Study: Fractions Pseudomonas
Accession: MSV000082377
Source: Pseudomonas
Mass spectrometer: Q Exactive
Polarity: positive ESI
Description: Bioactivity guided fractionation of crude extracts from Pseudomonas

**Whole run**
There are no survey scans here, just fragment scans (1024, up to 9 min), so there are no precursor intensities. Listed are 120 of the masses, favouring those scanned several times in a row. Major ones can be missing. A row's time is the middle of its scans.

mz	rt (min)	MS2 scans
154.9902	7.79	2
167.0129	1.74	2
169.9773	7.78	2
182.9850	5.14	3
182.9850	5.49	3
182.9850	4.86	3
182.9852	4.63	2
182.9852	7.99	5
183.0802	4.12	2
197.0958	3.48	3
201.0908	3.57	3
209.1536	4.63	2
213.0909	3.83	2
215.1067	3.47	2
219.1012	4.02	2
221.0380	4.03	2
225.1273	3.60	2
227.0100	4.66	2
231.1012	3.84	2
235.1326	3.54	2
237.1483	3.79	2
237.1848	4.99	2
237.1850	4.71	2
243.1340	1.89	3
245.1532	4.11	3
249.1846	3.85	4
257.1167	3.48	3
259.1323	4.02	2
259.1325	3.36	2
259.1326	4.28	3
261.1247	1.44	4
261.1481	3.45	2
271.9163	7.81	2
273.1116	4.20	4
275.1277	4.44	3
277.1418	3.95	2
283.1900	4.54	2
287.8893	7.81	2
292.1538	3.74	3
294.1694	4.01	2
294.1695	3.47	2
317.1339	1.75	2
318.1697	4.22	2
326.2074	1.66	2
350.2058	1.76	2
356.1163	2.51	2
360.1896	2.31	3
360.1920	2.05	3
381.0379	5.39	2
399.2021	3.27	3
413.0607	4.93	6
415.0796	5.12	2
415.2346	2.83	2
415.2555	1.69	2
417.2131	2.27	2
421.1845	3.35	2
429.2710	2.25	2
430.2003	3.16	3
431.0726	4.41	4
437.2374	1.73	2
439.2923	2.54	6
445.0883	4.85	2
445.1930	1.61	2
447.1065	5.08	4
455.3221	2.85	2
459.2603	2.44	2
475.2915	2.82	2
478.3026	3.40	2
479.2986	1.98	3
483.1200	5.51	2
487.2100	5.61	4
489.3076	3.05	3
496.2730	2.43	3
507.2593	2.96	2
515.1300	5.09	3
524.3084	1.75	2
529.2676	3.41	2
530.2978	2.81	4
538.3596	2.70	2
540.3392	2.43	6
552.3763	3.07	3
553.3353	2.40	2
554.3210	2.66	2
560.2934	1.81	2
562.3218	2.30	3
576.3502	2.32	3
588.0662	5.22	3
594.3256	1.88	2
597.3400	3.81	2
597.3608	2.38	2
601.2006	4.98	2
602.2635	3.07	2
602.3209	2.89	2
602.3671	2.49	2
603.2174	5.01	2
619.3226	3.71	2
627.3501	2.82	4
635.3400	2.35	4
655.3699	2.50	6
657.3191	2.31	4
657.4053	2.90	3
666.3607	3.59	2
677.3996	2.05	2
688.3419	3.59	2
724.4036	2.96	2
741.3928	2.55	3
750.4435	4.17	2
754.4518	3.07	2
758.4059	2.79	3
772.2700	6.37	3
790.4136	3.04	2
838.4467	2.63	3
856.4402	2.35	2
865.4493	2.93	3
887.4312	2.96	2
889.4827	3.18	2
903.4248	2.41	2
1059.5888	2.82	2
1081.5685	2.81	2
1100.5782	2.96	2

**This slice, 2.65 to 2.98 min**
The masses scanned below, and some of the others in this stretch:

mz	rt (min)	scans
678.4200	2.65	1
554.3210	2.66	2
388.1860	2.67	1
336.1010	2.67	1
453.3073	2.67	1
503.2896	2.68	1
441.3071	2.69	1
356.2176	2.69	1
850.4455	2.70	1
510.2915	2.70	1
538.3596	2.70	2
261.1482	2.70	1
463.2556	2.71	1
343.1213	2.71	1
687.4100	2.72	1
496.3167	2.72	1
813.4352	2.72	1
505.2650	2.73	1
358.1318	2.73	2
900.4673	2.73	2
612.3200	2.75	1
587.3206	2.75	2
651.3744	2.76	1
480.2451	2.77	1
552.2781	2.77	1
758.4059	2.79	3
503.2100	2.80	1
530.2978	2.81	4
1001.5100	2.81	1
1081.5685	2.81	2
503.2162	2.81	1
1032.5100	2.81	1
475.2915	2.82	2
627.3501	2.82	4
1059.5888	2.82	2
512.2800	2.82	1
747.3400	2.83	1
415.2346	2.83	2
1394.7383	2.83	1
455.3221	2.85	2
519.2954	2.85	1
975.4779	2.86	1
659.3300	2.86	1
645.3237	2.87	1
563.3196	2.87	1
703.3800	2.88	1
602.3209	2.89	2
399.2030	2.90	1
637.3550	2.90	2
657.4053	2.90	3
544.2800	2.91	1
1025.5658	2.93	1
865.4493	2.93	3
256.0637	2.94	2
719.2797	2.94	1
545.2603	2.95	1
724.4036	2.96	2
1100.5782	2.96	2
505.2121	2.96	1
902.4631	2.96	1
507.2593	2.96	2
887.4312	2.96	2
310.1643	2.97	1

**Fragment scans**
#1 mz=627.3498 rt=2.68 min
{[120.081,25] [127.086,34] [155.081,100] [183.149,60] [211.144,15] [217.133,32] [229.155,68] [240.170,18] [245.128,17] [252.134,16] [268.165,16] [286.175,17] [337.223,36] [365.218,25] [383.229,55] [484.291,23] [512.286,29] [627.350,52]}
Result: Likely formula C32H46N6O7 ([M+H]+, ion C32H47N6O7+). Estimated probability 0.98. Likely class: Polypeptides.
Peak formulas, by exact mass: 627.350: C32H47N6O7+ (precursor); 512.286: C27H38N5O5+; 484.291: C26H38N5O4+; 383.229: C18H31N4O5+; 365.218: C18H29N4O4+; 286.175: C13H24N3O4+; 268.165: C13H22N3O3+; 252.134: C12H18N3O3+; 245.128: C14H17N2O2+; 240.170: C12H22N3O2+; 229.155: C11H21N2O3+; 217.133: C13H17N2O+; 211.144: C11H19N2O2+; 183.149: C10H19N2O+; 155.081: C7H11N2O2+; 127.086: C6H11N2O+; 120.081: C8H10N+
Chance of each structure for C32H46N6O7 [M+H]+: 14% Isoleucine, L-prolyl-phenylalanyl-prolylglycyl-prolyl-, CCC(C)C(NC(=O)C1CCCN1C(=O)CNC(=O)C1CCCN1C(=O)C(Cc1ccccc1)NC(=O)C1CCCN1)C(=O)O; 5% CC(C)CC(NC(=O)C1CCCN1C(=O)CNC(=O)C1CCCN1C(=O)C(N)Cc1ccccc1)C(=O)N1CCCC1C(=O)O (in silico); 3% CCC(C)C(NC(=O)C1CCCN1C(=O)CNC(=O)C1CCCN1C(=O)C(N)Cc1ccccc1)C(=O)N1CCCC1C(=O)O (in silico); 78% none of these

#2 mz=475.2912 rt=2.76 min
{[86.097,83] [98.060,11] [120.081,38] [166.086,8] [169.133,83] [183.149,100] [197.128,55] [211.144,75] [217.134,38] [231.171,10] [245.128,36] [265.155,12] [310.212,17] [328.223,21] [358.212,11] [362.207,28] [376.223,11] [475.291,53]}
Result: Likely formula C25H38N4O5 ([M+H]+, ion C25H39N4O5+). Estimated probability 0.99. Likely class: Polypeptides.
Peak formulas, by exact mass: 475.291: C25H39N4O5+ (precursor); 376.223: C20H30N3O4+ loss of C5H9NO; 362.207: C19H28N3O4+; 358.212: C20H28N3O3+; 328.223: C16H30N3O4+; 310.212: C16H28N3O3+; 265.155: C14H21N2O3+; 245.128: C14H17N2O2+; 231.171: C11H23N2O3+; 217.134: C13H17N2O+; 211.144: C11H19N2O2+; 197.128: C10H17N2O2+; 183.149: C10H19N2O+; 169.133: C9H17N2O+; 166.086: C9H12NO2+; 120.081: C8H10N+; 98.060: C5H8NO+; 86.097: C5H12N+
Chance of each structure for C25H38N4O5 [M+H]+: 9% CC(C)CC(N)C(=O)N1CCCC1C(=O)NC(C(=O)NC(Cc1ccccc1)C(=O)O)C(C)C (in silico); 8% CCC(C)C(N)C(=O)N1CCCC1C(=O)NC(C(=O)NC(Cc1ccccc1)C(=O)O)C(C)C (in silico); 83% none of these

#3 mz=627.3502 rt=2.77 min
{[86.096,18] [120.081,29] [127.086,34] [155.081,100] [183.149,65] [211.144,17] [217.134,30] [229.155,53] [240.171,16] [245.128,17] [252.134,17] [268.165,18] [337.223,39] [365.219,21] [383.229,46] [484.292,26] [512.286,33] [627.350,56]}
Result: Likely formula C32H46N6O7 ([M+H]+, ion C32H47N6O7+). Estimated probability 0.98. Likely class: Polypeptides.
Peak formulas, by exact mass: 627.350: C32H47N6O7+ (precursor); 512.286: C27H38N5O5+; 484.292: C26H38N5O4+; 383.229: C18H31N4O5+; 365.219: C18H29N4O4+; 268.165: C13H22N3O3+; 252.134: C12H18N3O3+; 245.128: C14H17N2O2+; 240.171: C12H22N3O2+; 229.155: C11H21N2O3+; 217.134: C13H17N2O+; 211.144: C11H19N2O2+; 183.149: C10H19N2O+; 155.081: C7H11N2O2+; 127.086: C6H11N2O+; 120.081: C8H10N+; 86.096: C5H12N+
Chance of each structure for C32H46N6O7 [M+H]+: 14% Isoleucine, L-prolyl-phenylalanyl-prolylglycyl-prolyl-, CCC(C)C(NC(=O)C1CCCN1C(=O)CNC(=O)C1CCCN1C(=O)C(Cc1ccccc1)NC(=O)C1CCCN1)C(=O)O; 5% CC(C)CC(NC(=O)C1CCCN1C(=O)CNC(=O)C1CCCN1C(=O)C(N)Cc1ccccc1)C(=O)N1CCCC1C(=O)O (in silico); 3% CCC(C)C(NC(=O)C1CCCN1C(=O)CNC(=O)C1CCCN1C(=O)C(N)Cc1ccccc1)C(=O)N1CCCC1C(=O)O (in silico); 78% none of these

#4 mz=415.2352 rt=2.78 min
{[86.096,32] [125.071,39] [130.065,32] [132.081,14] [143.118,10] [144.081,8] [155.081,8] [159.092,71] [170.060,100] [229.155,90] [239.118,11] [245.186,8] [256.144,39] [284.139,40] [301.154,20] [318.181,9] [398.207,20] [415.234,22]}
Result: [M+H]+ of C22H30N4O4; a weak lead is CCC(C)C(NC(=O)C1CCCN1C(=O)C(N)Cc1c[nH]c2ccccc12)C(=O)O or something close to it. Estimated probability 0.51.
Peak formulas, by exact mass: 415.234: C22H31N4O4+ (precursor); 398.207: C22H28N3O4+ loss of NH3; 318.181: C17H24N3O3+ loss of C5H7NO; 301.154: C17H21N2O3+; 284.139: C16H18N3O2+; 256.144: C15H18N3O+; 245.186: C12H25N2O3+; 239.118: C15H15N2O+; 229.155: C11H21N2O3+; 170.060: C11H8NO+; 159.092: C10H11N2+; 155.081: C7H11N2O2+; 144.081: C10H10N+; 143.118: C7H15N2O+; 132.081: C9H10N+; 130.065: C9H8N+; 125.071: C6H9N2O+; 86.096: C5H12N+
Chance of each structure for C22H30N4O4 [M+H]+: 10% CCC(C)C(NC(=O)C1CCCN1C(=O)C(N)Cc1c[nH]c2ccccc12)C(=O)O; 6% CC(C)CC(NC(=O)C1CCCN1C(=O)C(N)Cc1c[nH]c2ccccc12)C(=O)O; 84% none of these

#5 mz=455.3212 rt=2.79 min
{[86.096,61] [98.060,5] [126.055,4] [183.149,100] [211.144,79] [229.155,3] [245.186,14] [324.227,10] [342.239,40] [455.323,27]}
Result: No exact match. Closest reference: diprotin A, CCC(C)C(N)C(=O)N1CCCC1C(=O)NC(C(=O)O)C(C)CC ([M+H]+ 342.2387), shifted by +113.0841 (+C6H11NO). (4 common, 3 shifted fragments) Likely C23H42N4O5, observed as [M+H]+. Suggests a leucine or isoleucine residue added. The scaffold is a hypothesis.
Peak formulas, by exact mass: 455.323: C23H43N4O5+ (precursor); 342.239: C17H32N3O4+; 324.227: C17H30N3O3+; 245.186: C12H25N2O3+; 229.155: C11H21N2O3+; 211.144: C11H19N2O2+; 183.149: C10H19N2O+; 126.055: C6H8NO2+; 98.060: C5H8NO+; 86.096: C5H12N+

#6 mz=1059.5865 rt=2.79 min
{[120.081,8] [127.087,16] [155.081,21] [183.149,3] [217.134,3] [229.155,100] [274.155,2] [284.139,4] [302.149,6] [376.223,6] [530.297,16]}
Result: Composition C54H79N10O12+; not identified further. Estimated probability 0.96. Likely class: Polypeptides.
Peak formulas, by exact mass: 302.149: C16H20N3O3+; 229.155: C11H21N2O3+; 155.081: C7H11N2O2+; 127.087: C6H11N2O+; 120.081: C8H10N+

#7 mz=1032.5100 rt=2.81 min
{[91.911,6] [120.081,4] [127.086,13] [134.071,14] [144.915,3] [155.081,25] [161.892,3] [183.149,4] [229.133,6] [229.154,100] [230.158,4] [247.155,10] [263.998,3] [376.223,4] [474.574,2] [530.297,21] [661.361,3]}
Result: Fragments with one fitting formula: 155.081 C7H11N2O2+, 134.071 C7H8N3+.

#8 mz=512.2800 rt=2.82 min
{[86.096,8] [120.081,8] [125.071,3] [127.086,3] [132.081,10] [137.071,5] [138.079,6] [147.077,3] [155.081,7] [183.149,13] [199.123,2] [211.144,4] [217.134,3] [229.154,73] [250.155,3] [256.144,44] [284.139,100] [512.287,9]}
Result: Fragments with one fitting formula: 155.081 C7H11N2O2+, 132.081 C9H10N+, 120.081 C8H10N+, 86.096 C5H12N+.

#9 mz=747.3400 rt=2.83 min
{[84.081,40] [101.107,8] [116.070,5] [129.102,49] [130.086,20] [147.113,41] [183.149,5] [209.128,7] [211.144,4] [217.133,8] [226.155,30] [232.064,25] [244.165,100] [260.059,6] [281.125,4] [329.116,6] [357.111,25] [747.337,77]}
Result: Fragments with one fitting formula: 147.113 C6H15N2O2+, 130.086 C6H12NO2+, 129.102 C6H13N2O+, 101.107 C5H13N2+, 84.081 C5H10N+.

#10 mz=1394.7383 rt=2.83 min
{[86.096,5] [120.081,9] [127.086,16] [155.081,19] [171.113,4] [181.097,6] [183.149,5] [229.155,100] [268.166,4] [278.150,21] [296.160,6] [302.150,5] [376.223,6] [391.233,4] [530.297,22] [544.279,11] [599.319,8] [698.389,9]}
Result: Fragments with one fitting formula: 155.081 C7H11N2O2+, 120.081 C8H10N+.

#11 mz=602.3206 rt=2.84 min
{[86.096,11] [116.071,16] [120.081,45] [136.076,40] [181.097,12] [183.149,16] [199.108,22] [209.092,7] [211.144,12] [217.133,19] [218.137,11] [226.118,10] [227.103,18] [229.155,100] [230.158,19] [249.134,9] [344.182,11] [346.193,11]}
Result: Likely formula C30H43N5O8 ([M+H]+, ion C30H44N5O8+). A better scan would help confirm this. Estimated probability 0.78.
Peak formulas, by exact mass: 346.193: C10H28N5O8+; 344.182: C15H26N3O6+; 249.134: C12H17N4O2+; 229.155: C11H21N2O3+; 227.103: C10H15N2O4+; 226.118: C10H16N3O3+; 217.133: C13H17N2O+; 211.144: C11H19N2O2+; 209.092: C10H13N2O3+; 199.108: C9H15N2O3+; 183.149: C10H19N2O+; 181.097: C9H13N2O2+; 136.076: C8H10NO+; 120.081: C8H10N+; 116.071: C5H10NO2+; 86.096: C5H12N+

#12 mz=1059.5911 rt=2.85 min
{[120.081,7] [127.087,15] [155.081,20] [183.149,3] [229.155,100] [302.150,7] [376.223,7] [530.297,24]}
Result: Composition C54H79N10O12+; not identified further. Estimated probability 0.96. Likely class: Polypeptides.
Peak formulas, by exact mass: 302.150: C16H20N3O3+; 229.155: C11H21N2O3+; 155.081: C7H11N2O2+; 127.087: C6H11N2O+; 120.081: C8H10N+

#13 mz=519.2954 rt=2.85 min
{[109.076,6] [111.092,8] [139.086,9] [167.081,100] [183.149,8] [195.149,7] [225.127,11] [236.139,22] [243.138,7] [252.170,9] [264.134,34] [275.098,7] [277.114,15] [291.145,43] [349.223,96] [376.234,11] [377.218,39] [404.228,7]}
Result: Ion formula probably C30H39N4O4+. Estimated probability 0.66.
Peak formulas, by exact mass: 377.218: C19H29N4O4+; 376.234: C21H32N2O4+•; 349.223: C18H29N4O3+; 291.145: C14H19N4O3+; 264.134: C13H18N3O3+; 252.170: C13H22N3O2+; 243.138: C16H19O2+; 236.139: C12H18N3O2+; 225.127: C16H17O+; 195.149: C11H19N2O+; 183.149: C10H19N2O+; 167.081: C8H11N2O2+; 139.086: C7H11N2O+; 111.092: C6H11N2+; 109.076: C6H9N2+
Chance of each structure for C30H38N4O4 [M+H]+: 41% Epelsiban, CCC(C)C1C(=O)NC(C2Cc3ccccc3C2)C(=O)N1C(C(=O)N1CCOCC1)c1ccc(C)nc1C; 59% none of these

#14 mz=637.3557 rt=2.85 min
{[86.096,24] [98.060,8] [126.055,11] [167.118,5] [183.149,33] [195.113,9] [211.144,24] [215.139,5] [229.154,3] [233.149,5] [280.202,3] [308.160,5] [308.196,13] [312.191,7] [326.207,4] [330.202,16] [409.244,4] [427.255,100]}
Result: Likely formula C30H48N6O9 ([M+H]+, ion C30H49N6O9+). Estimated probability 0.97. Likely class: Polypeptides.
Peak formulas, by exact mass: 427.255: C20H35N4O6+; 330.202: C15H28N3O5+; 326.207: C16H28N3O4+; 312.191: C15H26N3O4+; 308.196: C16H26N3O3+; 308.160: C15H22N3O4+; 233.149: C10H21N2O4+; 215.139: C10H19N2O3+; 211.144: C11H19N2O2+; 195.113: C10H15N2O2+; 183.149: C10H19N2O+; 167.118: C9H15N2O+; 126.055: C6H8NO2+; 98.060: C5H8NO+; 86.096: C5H12N+
Chance of each structure for C30H48N6O9 [M+H]+: 7% CCC(C)C(NC(=O)C1CCCN1C(=O)C1CCCN1C(=O)C(NC(=O)C1CCC(=O)N1)C(C)C)C(=O)NC(C(=O)O)C(C)O (in silico); 7% CC(C)CC(NC(=O)C1CCCN1C(=O)C1CCCN1C(=O)C(NC(=O)C1CCC(=O)N1)C(C)C)C(=O)NC(C(=O)O)C(C)O (in silico); 86% none of these

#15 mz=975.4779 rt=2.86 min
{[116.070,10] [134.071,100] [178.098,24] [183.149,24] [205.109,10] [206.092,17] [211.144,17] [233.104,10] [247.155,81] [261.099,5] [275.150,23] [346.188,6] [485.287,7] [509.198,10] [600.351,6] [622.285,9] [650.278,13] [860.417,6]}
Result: Fragments with one fitting formula: 134.071 C7H8N3+, 116.070 C5H10NO2+.

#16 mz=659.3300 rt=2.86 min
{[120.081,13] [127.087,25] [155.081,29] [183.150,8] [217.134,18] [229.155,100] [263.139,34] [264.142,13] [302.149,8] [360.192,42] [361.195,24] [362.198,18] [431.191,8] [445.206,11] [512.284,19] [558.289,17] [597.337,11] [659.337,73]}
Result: Fragments with one fitting formula: 155.081 C7H11N2O2+, 127.087 C6H11N2O+, 120.081 C8H10N+.

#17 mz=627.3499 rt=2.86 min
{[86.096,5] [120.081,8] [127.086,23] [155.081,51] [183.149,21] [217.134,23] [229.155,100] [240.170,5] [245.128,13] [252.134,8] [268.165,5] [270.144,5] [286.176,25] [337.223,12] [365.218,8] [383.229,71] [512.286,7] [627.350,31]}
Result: Likely Isoleucine, L-prolyl-phenylalanyl-prolylglycyl-prolyl-, CCC(C)C(NC(=O)C1CCCN1C(=O)CNC(=O)C1CCCN1C(=O)C(Cc1ccccc1)NC(=O)C1CCCN1)C(=O)O or a close isomer (C32H46N6O7, [M+H]+). Estimated probability 0.72. Likely class: Polypeptides.
Peak formulas, by exact mass: 627.350: C32H47N6O7+ (precursor); 512.286: C27H38N5O5+; 383.229: C18H31N4O5+; 365.218: C18H29N4O4+; 286.176: C13H24N3O4+; 270.144: C12H20N3O4+; 268.165: C13H22N3O3+; 252.134: C12H18N3O3+; 245.128: C14H17N2O2+; 240.170: C12H22N3O2+; 229.155: C11H21N2O3+; 217.134: C13H17N2O+; 183.149: C10H19N2O+; 155.081: C7H11N2O2+; 127.086: C6H11N2O+; 120.081: C8H10N+; 86.096: C5H12N+

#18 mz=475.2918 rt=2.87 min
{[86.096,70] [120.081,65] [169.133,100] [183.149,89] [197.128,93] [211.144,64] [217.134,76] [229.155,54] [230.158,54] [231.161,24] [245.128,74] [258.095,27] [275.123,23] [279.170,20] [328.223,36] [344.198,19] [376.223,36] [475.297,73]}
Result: Fragments with one fitting formula: 120.081 C8H10N+, 86.096 C5H12N+. Ranked ion formulas (unconfirmed): C25H39N4O5+ 0.08.

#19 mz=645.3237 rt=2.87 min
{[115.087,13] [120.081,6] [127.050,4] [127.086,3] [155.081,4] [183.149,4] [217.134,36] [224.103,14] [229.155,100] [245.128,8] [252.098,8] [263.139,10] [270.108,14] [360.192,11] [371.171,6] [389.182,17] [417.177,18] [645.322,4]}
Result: Fragments with one fitting formula: 120.081 C8H10N+, 115.087 C5H11N2O+.

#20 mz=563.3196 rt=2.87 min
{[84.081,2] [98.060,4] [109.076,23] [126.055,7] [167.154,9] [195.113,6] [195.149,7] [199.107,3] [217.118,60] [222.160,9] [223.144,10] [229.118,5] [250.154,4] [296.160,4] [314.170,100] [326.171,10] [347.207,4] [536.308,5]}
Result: Fragments with one fitting formula: 167.154 C10H19N2+, 126.055 C6H8NO2+, 109.076 C6H9N2+.

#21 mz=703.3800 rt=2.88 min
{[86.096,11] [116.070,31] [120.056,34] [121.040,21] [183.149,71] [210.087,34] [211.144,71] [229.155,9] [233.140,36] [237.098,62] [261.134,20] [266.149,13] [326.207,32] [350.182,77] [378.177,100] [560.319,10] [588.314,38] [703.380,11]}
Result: Fragments with one fitting formula: 120.056 C6H6N3+, 116.070 C5H10NO2+, 86.096 C5H12N+.

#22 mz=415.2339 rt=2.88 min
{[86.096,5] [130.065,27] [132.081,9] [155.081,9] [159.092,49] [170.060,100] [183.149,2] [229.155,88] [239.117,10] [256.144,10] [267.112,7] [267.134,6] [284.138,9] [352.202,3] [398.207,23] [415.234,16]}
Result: [M+H]+ of C22H30N4O4; a weak lead is CCC(C)C(NC(=O)C1CCCN1C(=O)C(N)Cc1c[nH]c2ccccc12)C(=O)O or something close to it. Estimated probability 0.51.
Peak formulas, by exact mass: 415.234: C22H31N4O4+ (precursor); 398.207: C22H28N3O4+ loss of NH3; 284.138: C16H18N3O2+; 267.134: C13H19N2O4+; 267.112: C16H15N2O2+; 256.144: C15H18N3O+; 239.117: C15H15N2O+; 229.155: C11H21N2O3+; 170.060: C11H8NO+; 159.092: C10H11N2+; 155.081: C7H11N2O2+; 132.081: C9H10N+; 130.065: C9H8N+; 86.096: C5H12N+
Chance of each structure for C22H30N4O4 [M+H]+: 10% CCC(C)C(NC(=O)C1CCCN1C(=O)C(N)Cc1c[nH]c2ccccc12)C(=O)O; 6% CC(C)CC(NC(=O)C1CCCN1C(=O)C(N)Cc1c[nH]c2ccccc12)C(=O)O; 84% none of these

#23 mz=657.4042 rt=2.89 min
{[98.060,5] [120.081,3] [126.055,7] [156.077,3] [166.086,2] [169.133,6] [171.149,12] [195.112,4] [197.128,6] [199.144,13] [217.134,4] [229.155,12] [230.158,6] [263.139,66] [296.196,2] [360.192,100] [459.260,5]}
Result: Fragments with one fitting formula: 126.055 C6H8NO2+, 98.060 C5H8NO+.

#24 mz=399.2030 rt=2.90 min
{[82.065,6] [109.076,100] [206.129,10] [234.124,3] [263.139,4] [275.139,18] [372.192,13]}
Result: Likely formula C21H26N4O4 ([M+H]+, ion C21H27N4O4+). This ion alone may not settle the call. Estimated probability 0.71.
Peak formulas, by exact mass: 372.192: C20H26N3O4+ loss of HCN; 275.139: C15H19N2O3+; 206.129: C11H16N3O+; 109.076: C6H9N2+; 82.065: C5H8N+

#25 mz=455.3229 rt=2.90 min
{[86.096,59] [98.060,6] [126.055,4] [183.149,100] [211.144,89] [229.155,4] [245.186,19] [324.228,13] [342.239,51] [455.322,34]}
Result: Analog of diprotin A (CCC(C)C(N)C(=O)N1CCCC1C(=O)NC(C(=O)O)C(C)CC); mass difference +113.0841, +C6H11NO. 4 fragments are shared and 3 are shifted. Formula C23H42N4O5, [M+H]+. Probably a leucine or isoleucine residue added; the site is not known. The link is tentative.
Peak formulas, by exact mass: 455.322: C23H43N4O5+ (precursor); 342.239: C17H32N3O4+; 324.228: C17H30N3O3+; 245.186: C12H25N2O3+; 229.155: C11H21N2O3+; 211.144: C11H19N2O2+; 183.149: C10H19N2O+; 126.055: C6H8NO2+; 98.060: C5H8NO+; 86.096: C5H12N+

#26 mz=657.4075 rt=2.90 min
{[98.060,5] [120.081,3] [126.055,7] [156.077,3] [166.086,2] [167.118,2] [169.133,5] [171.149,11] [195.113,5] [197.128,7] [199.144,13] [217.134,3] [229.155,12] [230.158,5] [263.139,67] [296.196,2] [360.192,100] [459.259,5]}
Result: Fragments with one fitting formula: 171.149 C9H19N2O+, 126.055 C6H8NO2+, 98.060 C5H8NO+.

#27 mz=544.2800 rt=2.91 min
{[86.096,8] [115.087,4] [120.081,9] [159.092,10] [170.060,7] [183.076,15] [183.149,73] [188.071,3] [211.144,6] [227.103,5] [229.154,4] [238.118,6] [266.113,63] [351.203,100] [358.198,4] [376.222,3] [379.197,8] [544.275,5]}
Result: Likely formula C27H37N5O7 ([M+H]+, ion C27H38N5O7+). Estimated probability 0.90.
Peak formulas, by exact mass: 544.275: C27H38N5O7+ (precursor); 379.197: C18H27N4O5+; 351.203: C17H27N4O4+; 266.113: C12H16N3O4+; 238.118: C11H16N3O3+; 227.103: C10H15N2O4+; 211.144: C11H19N2O2+; 183.149: C10H19N2O+; 183.076: C8H11N2O3+; 170.060: C11H8NO+; 159.092: C10H11N2+; 120.081: C8H10N+; 86.096: C5H12N+
Chance of each structure for C27H37N5O7 [M+H]+: 21% CCC(C)C(NC(=O)C1CCCN1C(=O)CNC(=O)C1CCC(=O)N1)C(=O)NC(Cc1ccccc1)C(=O)O (in silico); 79% none of these

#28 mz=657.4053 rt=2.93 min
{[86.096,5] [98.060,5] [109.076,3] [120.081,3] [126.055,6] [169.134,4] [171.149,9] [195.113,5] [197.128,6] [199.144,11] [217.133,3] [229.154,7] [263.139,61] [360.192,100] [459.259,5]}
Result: Fragments with one fitting formula: 171.149 C9H19N2O+, 98.060 C5H8NO+, 86.096 C5H12N+.

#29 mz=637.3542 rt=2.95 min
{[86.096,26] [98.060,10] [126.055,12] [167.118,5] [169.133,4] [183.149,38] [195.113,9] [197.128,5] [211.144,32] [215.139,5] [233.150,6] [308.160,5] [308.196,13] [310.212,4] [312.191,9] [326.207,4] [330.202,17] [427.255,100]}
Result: Likely formula C30H48N6O9 ([M+H]+, ion C30H49N6O9+). Estimated probability 0.97. Likely class: Polypeptides.
Peak formulas, by exact mass: 427.255: C20H35N4O6+; 330.202: C15H28N3O5+; 326.207: C16H28N3O4+; 312.191: C15H26N3O4+; 310.212: C16H28N3O3+; 308.196: C16H26N3O3+; 308.160: C15H22N3O4+; 215.139: C10H19N2O3+; 211.144: C11H19N2O2+; 197.128: C10H17N2O2+; 195.113: C10H15N2O2+; 183.149: C10H19N2O+; 167.118: C9H15N2O+; 126.055: C6H8NO2+; 98.060: C5H8NO+; 86.096: C5H12N+
Chance of each structure for C30H48N6O9 [M+H]+: 7% CCC(C)C(NC(=O)C1CCCN1C(=O)C1CCCN1C(=O)C(NC(=O)C1CCC(=O)N1)C(C)C)C(=O)NC(C(=O)O)C(C)O (in silico); 7% CC(C)CC(NC(=O)C1CCCN1C(=O)C1CCCN1C(=O)C(NC(=O)C1CCC(=O)N1)C(C)C)C(=O)NC(C(=O)O)C(C)O (in silico); 86% none of these

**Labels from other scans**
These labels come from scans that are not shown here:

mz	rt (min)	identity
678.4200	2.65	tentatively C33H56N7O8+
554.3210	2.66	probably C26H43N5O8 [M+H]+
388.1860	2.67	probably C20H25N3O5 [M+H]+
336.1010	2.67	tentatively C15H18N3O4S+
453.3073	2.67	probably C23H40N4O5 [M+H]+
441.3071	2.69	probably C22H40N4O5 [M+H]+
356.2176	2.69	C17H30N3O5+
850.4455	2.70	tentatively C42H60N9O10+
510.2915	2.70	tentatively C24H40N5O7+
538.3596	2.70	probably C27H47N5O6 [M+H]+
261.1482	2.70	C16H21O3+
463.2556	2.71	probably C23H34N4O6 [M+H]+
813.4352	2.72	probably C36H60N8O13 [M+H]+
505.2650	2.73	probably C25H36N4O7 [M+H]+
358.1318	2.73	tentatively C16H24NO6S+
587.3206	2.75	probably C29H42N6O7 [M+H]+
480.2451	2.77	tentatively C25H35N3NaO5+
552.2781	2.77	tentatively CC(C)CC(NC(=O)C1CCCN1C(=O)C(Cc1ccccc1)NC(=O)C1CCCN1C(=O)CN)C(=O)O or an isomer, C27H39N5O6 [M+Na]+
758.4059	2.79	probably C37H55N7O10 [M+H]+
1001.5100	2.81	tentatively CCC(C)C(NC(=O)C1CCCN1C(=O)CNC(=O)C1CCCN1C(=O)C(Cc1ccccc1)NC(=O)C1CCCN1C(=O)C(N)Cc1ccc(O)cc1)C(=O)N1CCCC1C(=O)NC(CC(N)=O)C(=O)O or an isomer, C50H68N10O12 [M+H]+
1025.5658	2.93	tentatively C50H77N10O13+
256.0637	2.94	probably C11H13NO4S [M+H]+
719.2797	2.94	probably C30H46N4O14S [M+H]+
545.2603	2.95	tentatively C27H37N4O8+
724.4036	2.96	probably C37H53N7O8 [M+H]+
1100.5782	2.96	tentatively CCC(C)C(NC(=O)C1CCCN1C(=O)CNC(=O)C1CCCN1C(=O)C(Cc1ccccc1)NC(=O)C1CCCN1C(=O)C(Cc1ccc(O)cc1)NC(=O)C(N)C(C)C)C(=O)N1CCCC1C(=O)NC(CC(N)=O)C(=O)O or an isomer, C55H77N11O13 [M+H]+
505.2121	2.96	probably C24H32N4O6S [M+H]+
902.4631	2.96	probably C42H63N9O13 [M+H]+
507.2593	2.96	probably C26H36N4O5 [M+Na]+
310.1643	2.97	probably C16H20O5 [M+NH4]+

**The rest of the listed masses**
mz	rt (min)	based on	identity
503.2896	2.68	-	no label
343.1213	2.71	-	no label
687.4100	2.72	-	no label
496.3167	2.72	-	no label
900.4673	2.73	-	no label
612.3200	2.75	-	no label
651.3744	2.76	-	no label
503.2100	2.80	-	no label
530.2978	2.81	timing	probably [M+H]+ of the molecule that gives 552.2781 (C27H39N5O6)
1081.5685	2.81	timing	probably [2M+Na]+ of the molecule that gives 552.2781 (C27H39N5O6)
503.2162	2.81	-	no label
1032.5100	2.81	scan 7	no label
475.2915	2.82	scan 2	probably C25H38N4O5 [M+H]+
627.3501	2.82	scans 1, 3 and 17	likely Isoleucine, L-prolyl-phenylalanyl-prolylglycyl-prolyl- or an isomer, C32H46N6O7 [M+H]+
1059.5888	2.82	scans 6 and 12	C54H79N10O12+
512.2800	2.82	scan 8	no label
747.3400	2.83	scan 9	no label
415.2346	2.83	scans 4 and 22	tentatively CCC(C)C(NC(=O)C1CCCN1C(=O)C(N)Cc1c[nH]c2ccccc12)C(=O)O or an isomer, C22H30N4O4 [M+H]+
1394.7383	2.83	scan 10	no label
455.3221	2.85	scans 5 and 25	probably C23H42N4O5 [M+H]+
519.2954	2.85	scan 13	tentatively C30H39N4O4+
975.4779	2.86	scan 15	no label
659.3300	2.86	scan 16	no label
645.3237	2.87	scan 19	no label
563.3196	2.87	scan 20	no label
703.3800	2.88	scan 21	no label
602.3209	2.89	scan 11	probably C30H43N5O8 [M+H]+
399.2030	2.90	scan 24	probably C21H26N4O4 [M+H]+
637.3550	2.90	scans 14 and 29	probably C30H48N6O9 [M+H]+
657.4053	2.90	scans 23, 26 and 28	no label
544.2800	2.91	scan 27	probably C27H37N5O7 [M+H]+
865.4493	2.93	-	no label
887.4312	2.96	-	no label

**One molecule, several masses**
- At 2.77 min, 3 masses probably come from one molecule, tentatively CC(C)CC(NC(=O)C1CCCN1C(=O)C(Cc1ccccc1)NC(=O)C1CCCN1C(=O)CN)C(=O)O or an isomer (C27H39N5O6): 552.2781 [M+Na]+, 530.2978 [M+H]+ and 1081.5685 [2M+Na]+.